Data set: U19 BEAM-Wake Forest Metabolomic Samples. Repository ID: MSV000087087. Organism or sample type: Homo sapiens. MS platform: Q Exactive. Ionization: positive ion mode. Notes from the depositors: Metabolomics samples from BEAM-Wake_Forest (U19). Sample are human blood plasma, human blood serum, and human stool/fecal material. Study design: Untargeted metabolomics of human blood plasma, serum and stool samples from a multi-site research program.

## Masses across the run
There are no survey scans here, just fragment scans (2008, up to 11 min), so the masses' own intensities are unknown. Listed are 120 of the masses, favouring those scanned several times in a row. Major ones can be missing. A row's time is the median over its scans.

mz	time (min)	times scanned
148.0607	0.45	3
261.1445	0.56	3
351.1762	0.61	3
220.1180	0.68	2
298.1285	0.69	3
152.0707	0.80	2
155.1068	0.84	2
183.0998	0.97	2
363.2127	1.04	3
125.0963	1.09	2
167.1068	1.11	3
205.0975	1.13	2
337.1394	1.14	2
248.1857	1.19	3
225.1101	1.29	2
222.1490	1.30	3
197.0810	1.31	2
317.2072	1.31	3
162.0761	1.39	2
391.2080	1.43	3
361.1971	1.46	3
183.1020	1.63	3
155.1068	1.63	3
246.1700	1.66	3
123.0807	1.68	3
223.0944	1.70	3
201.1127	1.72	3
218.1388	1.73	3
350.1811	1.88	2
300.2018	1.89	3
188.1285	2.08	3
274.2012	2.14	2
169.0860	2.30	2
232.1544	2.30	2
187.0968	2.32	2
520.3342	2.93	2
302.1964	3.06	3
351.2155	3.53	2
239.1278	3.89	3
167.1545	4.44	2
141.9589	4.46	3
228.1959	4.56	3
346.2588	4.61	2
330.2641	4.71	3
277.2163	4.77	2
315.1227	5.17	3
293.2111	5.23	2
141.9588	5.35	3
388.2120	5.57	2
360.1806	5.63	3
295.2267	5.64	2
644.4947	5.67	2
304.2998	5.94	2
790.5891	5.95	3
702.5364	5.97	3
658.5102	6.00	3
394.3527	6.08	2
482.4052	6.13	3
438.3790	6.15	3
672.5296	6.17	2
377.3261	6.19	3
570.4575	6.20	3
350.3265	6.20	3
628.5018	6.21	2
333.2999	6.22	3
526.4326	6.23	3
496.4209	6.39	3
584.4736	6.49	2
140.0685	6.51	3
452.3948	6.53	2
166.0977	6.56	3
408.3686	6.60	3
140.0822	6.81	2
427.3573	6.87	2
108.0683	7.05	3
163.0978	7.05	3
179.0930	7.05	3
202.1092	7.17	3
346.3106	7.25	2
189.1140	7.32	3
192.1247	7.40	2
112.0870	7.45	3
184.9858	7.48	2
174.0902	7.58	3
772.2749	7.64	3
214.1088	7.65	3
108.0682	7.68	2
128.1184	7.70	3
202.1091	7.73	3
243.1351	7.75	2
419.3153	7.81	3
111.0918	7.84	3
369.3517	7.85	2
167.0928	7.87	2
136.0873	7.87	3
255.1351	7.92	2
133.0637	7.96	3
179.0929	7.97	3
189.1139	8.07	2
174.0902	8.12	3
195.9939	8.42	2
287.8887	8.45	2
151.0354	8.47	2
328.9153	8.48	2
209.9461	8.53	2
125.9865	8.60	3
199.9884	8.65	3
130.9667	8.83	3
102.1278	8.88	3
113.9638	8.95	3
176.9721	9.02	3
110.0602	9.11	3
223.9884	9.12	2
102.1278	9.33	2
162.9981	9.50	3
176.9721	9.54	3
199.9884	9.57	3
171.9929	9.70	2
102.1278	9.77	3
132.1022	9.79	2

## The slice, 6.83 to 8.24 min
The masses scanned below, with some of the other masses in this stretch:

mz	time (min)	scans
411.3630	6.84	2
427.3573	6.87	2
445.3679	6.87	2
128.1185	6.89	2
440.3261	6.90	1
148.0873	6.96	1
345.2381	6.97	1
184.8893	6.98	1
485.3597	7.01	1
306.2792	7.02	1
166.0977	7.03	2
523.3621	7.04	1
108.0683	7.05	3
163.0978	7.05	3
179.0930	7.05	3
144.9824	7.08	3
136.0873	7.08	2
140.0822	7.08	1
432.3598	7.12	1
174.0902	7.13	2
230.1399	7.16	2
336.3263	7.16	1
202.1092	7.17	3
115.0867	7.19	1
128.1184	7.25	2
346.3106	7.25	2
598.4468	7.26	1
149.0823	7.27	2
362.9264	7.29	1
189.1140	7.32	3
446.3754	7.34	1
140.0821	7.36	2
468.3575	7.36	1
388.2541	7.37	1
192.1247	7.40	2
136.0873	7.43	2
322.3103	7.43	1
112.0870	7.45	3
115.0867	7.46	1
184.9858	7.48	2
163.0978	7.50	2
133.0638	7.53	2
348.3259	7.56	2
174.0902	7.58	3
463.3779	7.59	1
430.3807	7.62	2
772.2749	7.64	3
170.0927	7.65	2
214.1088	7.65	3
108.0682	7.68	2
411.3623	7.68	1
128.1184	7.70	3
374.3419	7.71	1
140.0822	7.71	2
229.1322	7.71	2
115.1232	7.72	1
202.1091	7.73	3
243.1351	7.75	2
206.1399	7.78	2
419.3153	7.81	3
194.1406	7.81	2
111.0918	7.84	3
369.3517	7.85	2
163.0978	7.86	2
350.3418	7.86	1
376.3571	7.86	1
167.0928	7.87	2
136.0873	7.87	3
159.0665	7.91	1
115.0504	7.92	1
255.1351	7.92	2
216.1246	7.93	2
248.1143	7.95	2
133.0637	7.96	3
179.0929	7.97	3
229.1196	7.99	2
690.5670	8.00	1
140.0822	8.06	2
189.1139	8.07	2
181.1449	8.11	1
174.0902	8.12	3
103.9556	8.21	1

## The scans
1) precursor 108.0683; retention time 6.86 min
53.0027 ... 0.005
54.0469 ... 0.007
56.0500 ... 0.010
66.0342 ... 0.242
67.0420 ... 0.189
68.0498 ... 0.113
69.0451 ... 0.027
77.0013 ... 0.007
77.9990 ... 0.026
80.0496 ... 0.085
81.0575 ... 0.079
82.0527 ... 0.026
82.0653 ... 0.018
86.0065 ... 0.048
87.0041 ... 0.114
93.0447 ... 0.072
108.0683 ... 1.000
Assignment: Neutral losses: HCN to 81.0575. Low-mass fragments fit 93.0447 C5H5N2+, 80.0496 C5H6N+, 69.0451 C3H5N2+, 68.0498 C4H6N+, 66.0342 C4H4N+.

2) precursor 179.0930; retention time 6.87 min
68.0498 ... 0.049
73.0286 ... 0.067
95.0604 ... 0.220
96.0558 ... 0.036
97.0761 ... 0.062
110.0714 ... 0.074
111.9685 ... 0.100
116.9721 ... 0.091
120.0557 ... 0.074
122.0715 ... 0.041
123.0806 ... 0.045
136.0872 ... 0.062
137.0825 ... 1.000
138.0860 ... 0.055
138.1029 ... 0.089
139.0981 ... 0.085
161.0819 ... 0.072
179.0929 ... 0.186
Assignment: Ion C8H11N4O+, likely [M+H]+ of C8H10N4O; structure open.
Annotated peaks: 68.0498 C4H6N+ | 95.0604 C5H7N2+ | 97.0761 C5H9N2+ | 110.0714 C5H8N3+ | 120.0557 C6H6N3+ | 122.0715 C6H8N3+ | 136.0872 C7H10N3+ | 137.0825 C6H9N4+ | 161.0819 C8H9N4+ | 179.0929 C8H11N4O+ (precursor)

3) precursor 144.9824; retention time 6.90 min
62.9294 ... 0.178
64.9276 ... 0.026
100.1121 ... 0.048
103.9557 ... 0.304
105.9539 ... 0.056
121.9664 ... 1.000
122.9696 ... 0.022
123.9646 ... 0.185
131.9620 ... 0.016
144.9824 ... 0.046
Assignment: Likely inorganic or metal-containing ion.

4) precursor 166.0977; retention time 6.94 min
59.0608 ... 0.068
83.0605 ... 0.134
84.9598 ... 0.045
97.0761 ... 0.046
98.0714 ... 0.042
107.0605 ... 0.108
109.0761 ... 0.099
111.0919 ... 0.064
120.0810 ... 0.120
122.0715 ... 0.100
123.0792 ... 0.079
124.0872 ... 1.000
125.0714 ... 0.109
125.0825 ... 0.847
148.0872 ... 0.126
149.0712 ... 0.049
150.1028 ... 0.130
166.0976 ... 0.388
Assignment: Ion C8H12N3O+, likely [M+H]+ of C8H11N3O; structure open.
Annotated peaks: 59.0608 C2H7N2+ | 83.0605 C4H7N2+ | 97.0761 C5H9N2+ | 98.0714 C4H8N3+ | 107.0605 C6H7N2+ | 109.0761 C6H9N2+ | 111.0919 C6H11N2+ | 122.0715 C6H8N3+ | 124.0872 C6H10N3+ | 125.0714 C6H9N2O+ | 148.0872 C8H10N3+ | 149.0712 C8H9N2O+ | 166.0976 C8H12N3O+ (precursor)
Structure candidates for C8H11N3O [M+H]+, most likely first: N-(2,5-dimethylpyrimidin-4-yl)acetamide, CC(=O)Nc1nc(C)ncc1C (in silico) 0.09 | CC(=O)Nc1cnc(C)nc1C (in silico) 0.04 | CC(=O)Nc1nc(C)cnc1C (in silico) 0.04 | other 0.83

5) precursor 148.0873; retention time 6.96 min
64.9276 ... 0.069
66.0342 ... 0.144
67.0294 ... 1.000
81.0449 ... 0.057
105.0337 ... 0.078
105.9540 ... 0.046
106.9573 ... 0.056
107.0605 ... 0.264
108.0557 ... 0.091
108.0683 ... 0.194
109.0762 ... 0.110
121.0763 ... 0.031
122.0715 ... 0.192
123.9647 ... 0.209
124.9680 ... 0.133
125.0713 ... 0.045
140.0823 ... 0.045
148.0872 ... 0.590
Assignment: Comes out with scan 4, and the two masses fit one molecule, C8H11N3O, as [M+H]+ there and [M+H-H2O]+ here. The ion is then C8H10N3+.
Annotated peaks: 66.0342 C4H4N+ | 67.0294 C3H3N2+ | 81.0449 C4H5N2+ | 107.0605 C6H7N2+ | 108.0557 C5H6N3+ | 108.0683 C6H8N2+• | 109.0762 C6H9N2+ | 122.0715 C6H8N3+ | 148.0872 C8H10N3+ (precursor)
Structure candidates for C8H9N3 [M+H]+, most likely first: 5,7-dimethylimidazo[1,2-a]pyrimidine, Cc1cc(C)n2ccnc2n1 0.11 | other 0.89

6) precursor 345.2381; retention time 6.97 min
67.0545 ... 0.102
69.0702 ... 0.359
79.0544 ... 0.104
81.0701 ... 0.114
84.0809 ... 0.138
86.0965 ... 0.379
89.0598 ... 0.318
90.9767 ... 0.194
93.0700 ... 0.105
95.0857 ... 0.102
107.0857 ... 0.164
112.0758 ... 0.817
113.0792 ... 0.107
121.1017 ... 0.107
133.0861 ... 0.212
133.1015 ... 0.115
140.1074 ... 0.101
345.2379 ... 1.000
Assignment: Ranked ion formulas (unconfirmed): C17H33N2O5+, score 0.52. Top candidate: [M+H]+ of C17H32N2O5. Assuming C17H33N2O5+: assigned ions: 140.1074 C8H14NO+, 133.1015 C10H13+, 121.1017 C9H13+, 112.0758 C6H10NO+, 107.0857 C8H11+, 95.0857 C7H11+, 93.0700 C7H9+, 86.0965 C5H12N+, 84.0809 C5H10N+, 81.0701 C6H9+, 79.0544 C6H7+, 69.0702 C5H9+, 67.0545 C5H7+.

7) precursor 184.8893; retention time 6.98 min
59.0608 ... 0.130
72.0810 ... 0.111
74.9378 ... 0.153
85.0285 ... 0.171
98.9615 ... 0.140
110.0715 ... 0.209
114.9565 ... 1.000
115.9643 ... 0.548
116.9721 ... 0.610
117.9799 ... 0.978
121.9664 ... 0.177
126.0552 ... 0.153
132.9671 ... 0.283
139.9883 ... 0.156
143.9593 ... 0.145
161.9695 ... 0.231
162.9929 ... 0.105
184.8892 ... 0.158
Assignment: Likely inorganic or metal-containing ion.

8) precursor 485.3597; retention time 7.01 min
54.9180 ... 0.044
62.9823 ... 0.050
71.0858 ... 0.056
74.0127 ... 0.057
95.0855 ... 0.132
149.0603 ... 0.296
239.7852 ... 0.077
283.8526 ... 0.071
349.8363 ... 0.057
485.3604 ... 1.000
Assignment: Ion C29H50NaO4+, likely [M+Na]+ of C29H50O4; structure open. Likely class: Prenol lipids. Another ion of the same compound would help confirm this.
Annotated peaks: 71.0858 C5H11+ | 95.0855 C7H11+ | 149.0603 C9H9O2+ | 485.3604 C29H50NaO4+ (precursor)

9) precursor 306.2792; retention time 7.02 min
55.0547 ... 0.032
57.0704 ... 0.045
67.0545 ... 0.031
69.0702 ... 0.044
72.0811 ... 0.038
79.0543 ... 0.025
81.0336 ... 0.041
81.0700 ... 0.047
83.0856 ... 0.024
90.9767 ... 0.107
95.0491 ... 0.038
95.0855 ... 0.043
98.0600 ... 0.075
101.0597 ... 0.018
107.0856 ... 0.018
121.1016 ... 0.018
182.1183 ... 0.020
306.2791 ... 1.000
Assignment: Ion formula C20H36NO+; adduct and structure open.
Annotated peaks: 55.0547 C4H7+ | 57.0704 C4H9+ | 67.0545 C5H7+ | 69.0702 C5H9+ | 72.0811 C4H10N+ | 79.0543 C6H7+ | 81.0336 C5H5O+ | 81.0700 C6H9+ | 83.0856 C6H11+ | 95.0491 C6H7O+ | 95.0855 C7H11+ | 98.0600 C5H8NO+ | 107.0856 C8H11+ | 121.1016 C9H13+ | 306.2791 C20H36NO+ (precursor)

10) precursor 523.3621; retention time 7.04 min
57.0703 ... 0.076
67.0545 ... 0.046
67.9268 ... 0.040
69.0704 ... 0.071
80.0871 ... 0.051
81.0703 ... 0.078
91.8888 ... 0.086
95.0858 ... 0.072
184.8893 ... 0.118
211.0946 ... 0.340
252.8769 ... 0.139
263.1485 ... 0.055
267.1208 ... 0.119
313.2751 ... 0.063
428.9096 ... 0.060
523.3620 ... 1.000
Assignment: Best ion formula, uncertain: C28H52NaO7+.
Annotated peaks: 57.0703 C4H9+ | 67.0545 C5H7+ | 69.0704 C5H9+ | 81.0703 C6H9+ | 95.0858 C7H11+ | 211.0946 C9H16NaO4+ | 263.1485 C12H23O6+ | 267.1208 C12H20NaO5+ | 313.2751 C19H37O3+ | 523.3620 C28H52NaO7+ (precursor)

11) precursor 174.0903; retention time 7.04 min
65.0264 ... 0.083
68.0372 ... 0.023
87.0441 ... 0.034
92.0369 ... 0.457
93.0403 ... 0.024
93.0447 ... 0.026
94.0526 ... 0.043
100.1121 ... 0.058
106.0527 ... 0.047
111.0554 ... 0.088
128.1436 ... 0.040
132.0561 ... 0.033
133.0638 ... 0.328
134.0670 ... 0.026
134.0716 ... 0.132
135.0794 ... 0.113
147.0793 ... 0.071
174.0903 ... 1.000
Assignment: Neutral losses: HCN to 147.0793. Low-mass fragments fit 134.0716 C7H8N3+, 132.0561 C7H6N3+, 100.1121 C6H14N+.

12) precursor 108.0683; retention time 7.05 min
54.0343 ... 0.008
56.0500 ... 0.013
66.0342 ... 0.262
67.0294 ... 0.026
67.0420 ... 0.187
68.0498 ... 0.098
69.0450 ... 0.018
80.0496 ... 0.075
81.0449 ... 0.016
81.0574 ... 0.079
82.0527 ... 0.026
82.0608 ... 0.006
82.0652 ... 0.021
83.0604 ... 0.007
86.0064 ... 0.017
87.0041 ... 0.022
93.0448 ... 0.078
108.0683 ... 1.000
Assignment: Neutral losses: HCN to 81.0574. Low-mass fragments fit 93.0448 C5H5N2+, 81.0449 C4H5N2+, 80.0496 C5H6N+, 69.0450 C3H5N2+, 68.0498 C4H6N+, 67.0294 C3H3N2+, 66.0342 C4H4N+.

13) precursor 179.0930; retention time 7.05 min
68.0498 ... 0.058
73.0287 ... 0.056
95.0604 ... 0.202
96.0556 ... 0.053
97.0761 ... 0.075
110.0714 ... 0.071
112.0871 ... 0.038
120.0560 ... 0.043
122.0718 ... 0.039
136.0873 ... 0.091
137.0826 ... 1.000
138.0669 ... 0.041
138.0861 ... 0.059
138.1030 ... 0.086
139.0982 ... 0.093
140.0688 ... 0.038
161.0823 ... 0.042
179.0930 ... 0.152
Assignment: Ion C8H11N4O+, likely [M+H]+ of C8H10N4O; structure open.
Annotated peaks: 68.0498 C4H6N+ | 95.0604 C5H7N2+ | 96.0556 C4H6N3+ | 97.0761 C5H9N2+ | 110.0714 C5H8N3+ | 120.0560 C6H6N3+ | 136.0873 C7H10N3+ | 137.0826 C6H9N4+ | 138.0669 C6H8N3O+ | 161.0823 C8H9N4+ | 179.0930 C8H11N4O+ (precursor)

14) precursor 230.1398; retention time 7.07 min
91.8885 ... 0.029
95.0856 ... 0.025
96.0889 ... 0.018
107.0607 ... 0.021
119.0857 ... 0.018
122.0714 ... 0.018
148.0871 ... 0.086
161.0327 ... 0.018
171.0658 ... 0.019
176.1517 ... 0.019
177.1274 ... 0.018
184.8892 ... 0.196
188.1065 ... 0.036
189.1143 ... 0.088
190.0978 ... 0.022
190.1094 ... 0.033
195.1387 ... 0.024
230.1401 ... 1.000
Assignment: Best ion formula, uncertain: C12H16N5+. A better scan would help confirm this.
Annotated peaks: 95.0856 C7H11+ | 107.0607 C6H7N2+ | 119.0857 C9H11+ | 122.0714 C6H8N3+ | 148.0871 C8H10N3+ | 171.0658 C9H7N4+ | 188.1065 C10H12N4+• | 189.1143 C10H13N4+ | 190.1094 C9H12N5+ | 230.1401 C12H16N5+ (precursor)

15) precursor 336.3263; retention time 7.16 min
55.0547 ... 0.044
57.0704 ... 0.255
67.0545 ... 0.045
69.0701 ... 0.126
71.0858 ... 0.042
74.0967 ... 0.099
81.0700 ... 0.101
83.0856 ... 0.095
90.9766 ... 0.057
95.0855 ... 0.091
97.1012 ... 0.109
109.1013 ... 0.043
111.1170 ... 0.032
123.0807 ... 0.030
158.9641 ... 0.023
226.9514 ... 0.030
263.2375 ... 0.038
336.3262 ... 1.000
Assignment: Ion C22H42NO+, likely [M+H]+ of C22H41NO; structure open.
Annotated peaks: 55.0547 C4H7+ | 57.0704 C4H9+ | 67.0545 C5H7+ | 69.0701 C5H9+ | 71.0858 C5H11+ | 74.0967 C4H12N+ | 81.0700 C6H9+ | 83.0856 C6H11+ | 95.0855 C7H11+ | 97.1012 C7H13+ | 109.1013 C8H13+ | 111.1170 C8H15+ | 123.0807 C8H11O+ | 263.2375 C18H31O+ | 336.3262 C22H42NO+ (precursor)

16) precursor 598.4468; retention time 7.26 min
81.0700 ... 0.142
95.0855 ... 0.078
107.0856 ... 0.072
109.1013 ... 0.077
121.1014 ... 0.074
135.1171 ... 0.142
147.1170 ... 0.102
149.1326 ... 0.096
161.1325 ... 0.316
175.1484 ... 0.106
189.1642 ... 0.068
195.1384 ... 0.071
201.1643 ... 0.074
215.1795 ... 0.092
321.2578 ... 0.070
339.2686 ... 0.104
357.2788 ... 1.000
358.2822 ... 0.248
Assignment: Ion C37H60NO5+, likely [M+NH4]+ of C37H56O5; structure open.
Annotated peaks: 81.0700 C6H9+ | 95.0855 C7H11+ | 107.0856 C8H11+ | 109.1013 C8H13+ | 121.1014 C9H13+ | 135.1171 C10H15+ | 147.1170 C11H15+ | 149.1326 C11H17+ | 161.1325 C12H17+ | 175.1484 C13H19+ | 189.1642 C14H21+ | 195.1384 C12H19O2+ | 201.1643 C15H21+ | 215.1795 C16H23+ | 321.2578 C24H33+ | 339.2686 C24H35O+ | 357.2788 C24H37O2+

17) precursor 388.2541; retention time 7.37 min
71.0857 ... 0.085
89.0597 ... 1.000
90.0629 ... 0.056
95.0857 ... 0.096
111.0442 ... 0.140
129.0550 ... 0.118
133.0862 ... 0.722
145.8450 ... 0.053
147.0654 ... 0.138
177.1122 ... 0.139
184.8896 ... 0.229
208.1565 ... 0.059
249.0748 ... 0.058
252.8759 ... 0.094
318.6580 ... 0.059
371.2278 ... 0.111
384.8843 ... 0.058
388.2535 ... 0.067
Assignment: Likely Octaethylene glycol, OCCOCCOCCOCCOCCOCCOCCOCCO or a close isomer (C16H34O9, [M+NH4]+). Likely class: Organooxygen compounds.
Annotated peaks: 71.0857 C5H11+ | 89.0597 C4H9O2+ | 95.0857 C7H11+ | 111.0442 C6H7O2+ | 129.0550 C6H9O3+ | 133.0862 C6H13O3+ | 147.0654 C6H11O4+ | 177.1122 C8H17O4+ | 371.2278 C16H35O9+ | 388.2535 C16H38NO9+ (precursor)
Structure candidates for C16H34O9 [M+NH4]+, most likely first: Octaethylene glycol, OCCOCCOCCOCCOCCOCCOCCOCCO 0.43 | other 0.57

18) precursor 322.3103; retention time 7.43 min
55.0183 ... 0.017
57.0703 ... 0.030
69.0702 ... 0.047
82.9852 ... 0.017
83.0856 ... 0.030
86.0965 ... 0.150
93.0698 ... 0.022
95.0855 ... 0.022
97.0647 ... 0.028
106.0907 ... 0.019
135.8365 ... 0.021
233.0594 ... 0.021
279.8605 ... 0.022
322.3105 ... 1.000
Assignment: Ion C21H40NO+, likely [M+H]+ of C21H39NO; structure open.
Annotated peaks: 55.0183 C3H3O+ | 57.0703 C4H9+ | 69.0702 C5H9+ | 83.0856 C6H11+ | 86.0965 C5H12N+ | 93.0698 C7H9+ | 95.0855 C7H11+ | 97.0647 C6H9O+ | 322.3105 C21H40NO+ (precursor)

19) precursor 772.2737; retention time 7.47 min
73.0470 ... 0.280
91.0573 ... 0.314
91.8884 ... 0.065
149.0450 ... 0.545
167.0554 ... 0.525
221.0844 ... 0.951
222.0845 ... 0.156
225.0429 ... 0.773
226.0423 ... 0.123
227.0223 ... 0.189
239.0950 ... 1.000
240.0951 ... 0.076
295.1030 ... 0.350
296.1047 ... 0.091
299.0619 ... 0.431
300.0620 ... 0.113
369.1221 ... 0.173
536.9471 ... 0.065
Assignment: Likely siloxane background ion.

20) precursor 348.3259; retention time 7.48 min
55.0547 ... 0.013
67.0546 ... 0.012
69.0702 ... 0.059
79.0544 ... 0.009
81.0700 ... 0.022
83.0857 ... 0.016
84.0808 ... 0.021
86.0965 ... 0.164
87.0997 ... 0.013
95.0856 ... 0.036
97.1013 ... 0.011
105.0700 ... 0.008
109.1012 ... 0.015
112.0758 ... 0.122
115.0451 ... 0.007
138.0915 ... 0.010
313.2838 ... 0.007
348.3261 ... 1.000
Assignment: Ion formula C23H42NO+; adduct and structure open. Likely class: Piperidines.
Annotated peaks: 55.0547 C4H7+ | 67.0546 C5H7+ | 69.0702 C5H9+ | 79.0544 C6H7+ | 81.0700 C6H9+ | 83.0857 C6H11+ | 84.0808 C5H10N+ | 86.0965 C5H12N+ | 95.0856 C7H11+ | 97.1013 C7H13+ | 105.0700 C8H9+ | 109.1012 C8H13+ | 112.0758 C6H10NO+ | 138.0915 C8H12NO+ | 348.3261 C23H42NO+ (precursor)

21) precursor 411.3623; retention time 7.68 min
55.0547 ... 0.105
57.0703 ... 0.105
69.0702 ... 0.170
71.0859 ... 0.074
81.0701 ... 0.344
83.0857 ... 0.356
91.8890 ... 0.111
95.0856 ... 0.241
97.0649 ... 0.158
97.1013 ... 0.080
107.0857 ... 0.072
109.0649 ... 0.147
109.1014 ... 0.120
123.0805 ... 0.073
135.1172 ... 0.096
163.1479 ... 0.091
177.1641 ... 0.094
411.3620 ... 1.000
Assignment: Tentatively Stigmasta-4,22-dien-3-one, CCC(C=CC(C)C1CCC2C3CCC4=CC(=O)CCC4(C)C3CCC12C)C(C)C (C29H46O, [M+H]+). Likely class: Steroids and steroid derivatives.
Annotated peaks: 55.0547 C4H7+ | 57.0703 C4H9+ | 69.0702 C5H9+ | 71.0859 C5H11+ | 81.0701 C6H9+ | 83.0857 C6H11+ | 95.0856 C7H11+ | 97.0649 C6H9O+ | 97.1013 C7H13+ | 107.0857 C8H11+ | 109.0649 C7H9O+ | 109.1014 C8H13+ | 123.0805 C8H11O+ | 135.1172 C10H15+ | 163.1479 C12H19+ | 177.1641 C13H21+ | 411.3620 C29H47O+ (precursor)
Structure candidates for C29H46O [M+H]+, most likely first: Stigmasta-4,22-dien-3-one, CCC(C=CC(C)C1CCC2C3CCC4=CC(=O)CCC4(C)C3CCC12C)C(C)C 0.53 | other 0.47

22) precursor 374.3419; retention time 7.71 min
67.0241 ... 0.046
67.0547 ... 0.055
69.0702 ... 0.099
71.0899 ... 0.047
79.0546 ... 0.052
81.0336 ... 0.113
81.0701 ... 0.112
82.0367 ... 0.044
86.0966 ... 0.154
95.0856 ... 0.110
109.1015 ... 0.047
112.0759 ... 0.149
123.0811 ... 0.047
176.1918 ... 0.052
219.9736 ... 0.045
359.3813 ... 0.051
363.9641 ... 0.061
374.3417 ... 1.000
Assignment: Tentatively the lipid FA 20:3 amide of piperidine (C25H43NO, [M+H]+).
Annotated peaks: 67.0547 C5H7+ | 69.0702 C5H9+ | 79.0546 C6H7+ | 81.0336 C5H5O+ | 81.0701 C6H9+ | 86.0966 C5H12N+ | 95.0856 C7H11+ | 109.1015 C8H13+ | 112.0759 C6H10NO+ | 123.0811 C8H11O+ | 374.3417 C25H44NO+ (precursor)

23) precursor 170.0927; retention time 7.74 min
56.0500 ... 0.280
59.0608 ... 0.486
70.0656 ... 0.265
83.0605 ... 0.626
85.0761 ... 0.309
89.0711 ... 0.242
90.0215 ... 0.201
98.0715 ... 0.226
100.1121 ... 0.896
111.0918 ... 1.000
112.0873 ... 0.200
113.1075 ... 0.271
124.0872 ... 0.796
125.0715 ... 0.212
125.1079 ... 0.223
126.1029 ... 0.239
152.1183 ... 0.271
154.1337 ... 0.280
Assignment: Ion C7H12N3O2+, likely [M+H]+ of C7H11N3O2; structure open.
Annotated peaks: 56.0500 C3H6N+ | 59.0608 C2H7N2+ | 70.0656 C4H8N+ | 83.0605 C4H7N2+ | 85.0761 C4H9N2+ | 89.0711 C3H9N2O+ | 98.0715 C4H8N3+ | 111.0918 C6H11N2+ | 112.0873 C5H10N3+ | 124.0872 C6H10N3+ | 125.0715 C6H9N2O+ | 126.1029 C6H12N3+
Structure candidates, most likely first: 1-Methyl-L-histidine, Cn1cnc(CC(N)C(=O)O)c1 as [M+H]+ 0.06 | 3-methylhistidine, C[n+]1c[nH]cc1CC(N)C(=O)O as [M+H]+ 0.06 | 2-(1H-imidazol-5-ylmethylamino)propanoic acid, CC(NCc1cnc[nH]1)C(=O)O as [M+H]+ 0.04 | other 0.84

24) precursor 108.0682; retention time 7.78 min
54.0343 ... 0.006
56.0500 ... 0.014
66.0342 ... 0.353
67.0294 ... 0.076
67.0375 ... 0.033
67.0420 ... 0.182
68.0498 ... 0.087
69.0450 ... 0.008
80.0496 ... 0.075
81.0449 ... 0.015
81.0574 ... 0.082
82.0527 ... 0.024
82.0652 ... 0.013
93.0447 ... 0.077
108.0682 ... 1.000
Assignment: Neutral losses: HCN to 81.0574. Low-mass fragments fit 93.0447 C5H5N2+, 80.0496 C5H6N+, 68.0498 C4H6N+, 67.0294 C3H3N2+, 66.0342 C4H4N+.

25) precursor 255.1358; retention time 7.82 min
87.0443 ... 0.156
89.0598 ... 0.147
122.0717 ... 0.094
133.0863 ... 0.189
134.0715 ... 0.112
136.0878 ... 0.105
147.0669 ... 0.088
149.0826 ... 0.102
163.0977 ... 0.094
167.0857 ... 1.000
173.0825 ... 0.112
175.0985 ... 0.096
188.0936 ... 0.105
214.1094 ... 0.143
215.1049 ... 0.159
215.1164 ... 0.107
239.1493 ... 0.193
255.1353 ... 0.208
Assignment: Best ion formula, uncertain: C13H15N6+. Another ion of the same compound would help confirm this. Much of the strong signal is not assigned to this ion.

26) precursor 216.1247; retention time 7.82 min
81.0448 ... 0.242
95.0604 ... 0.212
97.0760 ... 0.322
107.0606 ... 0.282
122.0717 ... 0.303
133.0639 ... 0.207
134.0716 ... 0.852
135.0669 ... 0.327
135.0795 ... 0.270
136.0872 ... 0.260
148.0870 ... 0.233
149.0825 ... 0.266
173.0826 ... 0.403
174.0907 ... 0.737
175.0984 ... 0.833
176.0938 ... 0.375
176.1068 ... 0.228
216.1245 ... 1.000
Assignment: Ion formula C11H14N5+; adduct and structure open. A better scan would help confirm this.
Annotated peaks: 81.0448 C4H5N2+ | 95.0604 C5H7N2+ | 97.0760 C5H9N2+ | 107.0606 C6H7N2+ | 122.0717 C6H8N3+ | 133.0639 C7H7N3+• | 134.0716 C7H8N3+ | 135.0669 C6H7N4+ | 135.0795 C7H9N3+• | 136.0872 C7H10N3+ | 148.0870 C8H10N3+ | 149.0825 C7H9N4+ | 173.0826 C9H9N4+ | 174.0907 C9H10N4+• | 175.0984 C9H11N4+ | 176.0938 C8H10N5+ | 176.1068 C9H12N4+• | 216.1245 C11H14N5+ (precursor)

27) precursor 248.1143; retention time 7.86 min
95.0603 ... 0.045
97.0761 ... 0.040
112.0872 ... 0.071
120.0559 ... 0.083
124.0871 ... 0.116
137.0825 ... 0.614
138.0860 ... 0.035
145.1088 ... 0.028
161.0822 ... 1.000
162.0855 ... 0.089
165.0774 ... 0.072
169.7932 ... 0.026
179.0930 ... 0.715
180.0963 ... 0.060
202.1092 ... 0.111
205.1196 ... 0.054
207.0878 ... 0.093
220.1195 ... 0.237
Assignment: Best ion formula, uncertain: C11H14N5O2+.
Annotated peaks: 95.0603 C5H7N2+ | 112.0872 C5H10N3+ | 120.0559 C6H6N3+ | 124.0871 C6H10N3+ | 137.0825 C6H9N4+ | 161.0822 C8H9N4+ | 165.0774 C7H9N4O+ | 179.0930 C8H11N4O+ | 202.1092 C10H12N5+ | 207.0878 C9H11N4O2+ | 220.1195 C10H14N5O+

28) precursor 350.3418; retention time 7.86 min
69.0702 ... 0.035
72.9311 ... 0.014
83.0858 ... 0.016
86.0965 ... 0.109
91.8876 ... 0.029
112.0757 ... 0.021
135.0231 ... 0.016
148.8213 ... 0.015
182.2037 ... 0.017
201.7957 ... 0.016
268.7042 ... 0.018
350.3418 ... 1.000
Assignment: Best ion formula, uncertain: C23H44NO+.
Annotated peaks: 69.0702 C5H9+ | 83.0858 C6H11+ | 86.0965 C5H12N+ | 112.0757 C6H10NO+ | 350.3418 C23H44NO+ (precursor)

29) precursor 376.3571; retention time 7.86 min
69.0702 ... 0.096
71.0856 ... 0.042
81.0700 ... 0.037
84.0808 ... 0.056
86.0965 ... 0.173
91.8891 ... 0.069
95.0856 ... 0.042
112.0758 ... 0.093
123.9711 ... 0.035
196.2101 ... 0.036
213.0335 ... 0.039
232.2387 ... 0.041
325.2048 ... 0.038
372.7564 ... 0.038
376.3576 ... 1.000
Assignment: Tentatively the lipid FA 20:2 amide of piperidine (C25H45NO, [M+H]+).
Annotated peaks: 69.0702 C5H9+ | 71.0856 C5H11+ | 81.0700 C6H9+ | 84.0808 C5H10N+ | 86.0965 C5H12N+ | 95.0856 C7H11+ | 112.0758 C6H10NO+ | 376.3576 C25H46NO+ (precursor)

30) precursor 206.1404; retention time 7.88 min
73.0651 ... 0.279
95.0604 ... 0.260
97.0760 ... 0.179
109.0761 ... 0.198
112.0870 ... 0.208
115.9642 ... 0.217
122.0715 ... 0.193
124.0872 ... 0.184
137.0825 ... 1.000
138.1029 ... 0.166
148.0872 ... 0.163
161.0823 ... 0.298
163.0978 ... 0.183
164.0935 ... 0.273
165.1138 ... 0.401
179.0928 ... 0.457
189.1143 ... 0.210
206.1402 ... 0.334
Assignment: Best ion formula, uncertain: C10H16N5+.
Annotated peaks: 95.0604 C5H7N2+ | 97.0760 C5H9N2+ | 109.0761 C6H9N2+ | 112.0870 C5H10N3+ | 122.0715 C6H8N3+ | 124.0872 C6H10N3+ | 137.0825 C6H9N4+ | 138.1029 C7H12N3+ | 148.0872 C8H10N3+ | 161.0823 C8H9N4+ | 163.0978 C8H11N4+ | 164.0935 C7H10N5+ | 165.1138 C8H13N4+ | 189.1143 C10H13N4+ | 206.1402 C10H16N5+ (precursor)

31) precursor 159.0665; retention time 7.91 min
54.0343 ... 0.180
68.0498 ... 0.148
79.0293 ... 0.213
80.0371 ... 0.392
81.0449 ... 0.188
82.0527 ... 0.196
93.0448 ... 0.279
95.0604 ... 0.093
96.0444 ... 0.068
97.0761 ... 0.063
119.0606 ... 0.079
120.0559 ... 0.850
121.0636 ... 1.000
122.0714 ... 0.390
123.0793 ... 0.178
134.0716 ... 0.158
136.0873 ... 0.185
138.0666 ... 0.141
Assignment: Best ion formula, uncertain: C8H7N4+. Another ion of the same compound would help confirm this.

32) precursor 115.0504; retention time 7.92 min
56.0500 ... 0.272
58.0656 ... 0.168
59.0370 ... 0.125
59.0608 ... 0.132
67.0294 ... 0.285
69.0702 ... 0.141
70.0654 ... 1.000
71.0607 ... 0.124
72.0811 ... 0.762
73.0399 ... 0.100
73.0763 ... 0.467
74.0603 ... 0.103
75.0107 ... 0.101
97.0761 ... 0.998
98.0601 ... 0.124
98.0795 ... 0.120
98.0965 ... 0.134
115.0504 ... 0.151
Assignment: Best ion formula, uncertain: C4H7N2O2+. The call may need more than this one scan. Much of the strong signal is not assigned to this ion.

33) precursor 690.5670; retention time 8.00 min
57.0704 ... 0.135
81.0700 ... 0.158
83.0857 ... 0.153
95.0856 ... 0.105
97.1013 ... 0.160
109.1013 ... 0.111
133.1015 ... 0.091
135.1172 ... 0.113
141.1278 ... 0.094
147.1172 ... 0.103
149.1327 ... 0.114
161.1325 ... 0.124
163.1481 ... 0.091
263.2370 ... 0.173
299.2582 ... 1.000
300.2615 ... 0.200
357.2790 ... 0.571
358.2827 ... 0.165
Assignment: Ion C42H76NO6+, likely [M+NH4]+ of C42H72O6; structure open.
Annotated peaks: 57.0704 C4H9+ | 81.0700 C6H9+ | 83.0857 C6H11+ | 95.0856 C7H11+ | 97.1013 C7H13+ | 109.1013 C8H13+ | 133.1015 C10H13+ | 135.1172 C10H15+ | 141.1278 C9H17O+ | 147.1172 C11H15+ | 149.1327 C11H17+ | 161.1325 C12H17+ | 163.1481 C12H19+ | 263.2370 C18H31O+ | 299.2582 C18H35O3+ | 357.2790 C24H37O2+

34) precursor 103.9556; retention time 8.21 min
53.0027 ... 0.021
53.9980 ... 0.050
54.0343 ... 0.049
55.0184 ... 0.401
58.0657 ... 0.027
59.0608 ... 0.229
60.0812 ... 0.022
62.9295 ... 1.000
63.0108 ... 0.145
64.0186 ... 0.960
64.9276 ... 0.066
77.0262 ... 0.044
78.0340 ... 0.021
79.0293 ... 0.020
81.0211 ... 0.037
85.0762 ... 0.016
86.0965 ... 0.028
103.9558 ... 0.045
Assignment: No confident match or formula.

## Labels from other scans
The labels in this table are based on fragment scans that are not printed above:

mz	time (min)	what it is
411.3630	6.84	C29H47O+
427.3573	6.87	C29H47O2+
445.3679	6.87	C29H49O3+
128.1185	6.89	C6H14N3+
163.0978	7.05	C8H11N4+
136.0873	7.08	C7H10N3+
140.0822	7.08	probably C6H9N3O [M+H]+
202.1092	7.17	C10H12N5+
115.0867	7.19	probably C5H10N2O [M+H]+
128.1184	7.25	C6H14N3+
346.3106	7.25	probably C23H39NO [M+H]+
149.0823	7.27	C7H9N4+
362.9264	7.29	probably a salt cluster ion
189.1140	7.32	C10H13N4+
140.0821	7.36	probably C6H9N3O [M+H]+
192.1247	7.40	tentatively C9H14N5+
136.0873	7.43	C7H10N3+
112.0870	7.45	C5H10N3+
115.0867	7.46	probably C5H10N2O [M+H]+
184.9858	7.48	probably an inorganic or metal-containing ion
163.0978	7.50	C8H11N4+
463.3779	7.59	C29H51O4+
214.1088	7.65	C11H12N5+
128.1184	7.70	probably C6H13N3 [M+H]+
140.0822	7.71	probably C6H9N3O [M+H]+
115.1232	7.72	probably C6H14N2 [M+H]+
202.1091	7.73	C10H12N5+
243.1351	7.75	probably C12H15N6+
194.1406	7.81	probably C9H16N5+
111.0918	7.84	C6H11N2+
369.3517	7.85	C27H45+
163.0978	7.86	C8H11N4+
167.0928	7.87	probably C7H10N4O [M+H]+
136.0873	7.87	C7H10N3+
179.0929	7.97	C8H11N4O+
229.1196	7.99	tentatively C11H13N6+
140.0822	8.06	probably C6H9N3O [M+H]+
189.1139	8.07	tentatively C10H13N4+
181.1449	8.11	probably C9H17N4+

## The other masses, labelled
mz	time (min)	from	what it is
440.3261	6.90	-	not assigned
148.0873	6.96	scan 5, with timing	probably [M+H-H2O]+ of the molecule that gives 166.0977 (C8H11N3O)
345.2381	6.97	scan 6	not assigned
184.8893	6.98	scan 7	probably an inorganic or metal-containing ion
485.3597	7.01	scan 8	probably C29H50O4 [M+Na]+
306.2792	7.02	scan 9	C20H36NO+
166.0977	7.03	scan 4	probably C8H11N3O [M+H]+
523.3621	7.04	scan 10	tentatively C28H52NaO7+
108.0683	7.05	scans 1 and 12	not assigned
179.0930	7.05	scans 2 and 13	probably C8H10N4O [M+H]+
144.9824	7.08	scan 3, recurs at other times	probably an inorganic or metal-containing ion (perhaps background, or a peak's tail)
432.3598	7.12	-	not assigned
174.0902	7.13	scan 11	not assigned
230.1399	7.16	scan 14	tentatively C12H16N5+
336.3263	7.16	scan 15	probably C22H41NO [M+H]+
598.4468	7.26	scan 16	probably C37H56O5 [M+NH4]+
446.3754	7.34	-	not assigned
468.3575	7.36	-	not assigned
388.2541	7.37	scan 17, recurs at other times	likely Octaethylene glycol or an isomer, C16H34O9 [M+NH4]+, usually a lab contaminant (perhaps background, or a peak's tail)
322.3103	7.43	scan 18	probably C21H39NO [M+H]+
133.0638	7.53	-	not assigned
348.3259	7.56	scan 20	C23H42NO+
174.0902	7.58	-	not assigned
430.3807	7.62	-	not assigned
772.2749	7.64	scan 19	probably a siloxane background ion
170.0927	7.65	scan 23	probably C7H11N3O2 [M+H]+
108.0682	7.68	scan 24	not assigned
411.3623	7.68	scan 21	tentatively Stigmasta-4,22-dien-3-one, C29H46O [M+H]+
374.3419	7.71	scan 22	tentatively FA 20:3 amide of piperidine, C25H43NO [M+H]+
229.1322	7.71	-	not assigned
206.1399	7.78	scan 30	tentatively C10H16N5+
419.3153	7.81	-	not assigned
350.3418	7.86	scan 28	tentatively C23H44NO+
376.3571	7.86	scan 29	tentatively FA 20:2 amide of piperidine, C25H45NO [M+H]+
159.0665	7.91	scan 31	tentatively C8H7N4+
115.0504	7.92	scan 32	tentatively C4H7N2O2+ (the spectrum may be mixed)
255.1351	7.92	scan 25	tentatively C13H15N6+ (the spectrum may be mixed)
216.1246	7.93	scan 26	probably C11H14N5+
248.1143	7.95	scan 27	tentatively C11H14N5O2+
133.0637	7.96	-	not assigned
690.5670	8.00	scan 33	probably C42H72O6 [M+NH4]+
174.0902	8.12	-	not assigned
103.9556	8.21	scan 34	not assigned

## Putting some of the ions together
- At 7.03 min, 2 masses probably come from one molecule, C8H11N3O: 166.0977 [M+H]+ and 148.0873 [M+H-H2O]+.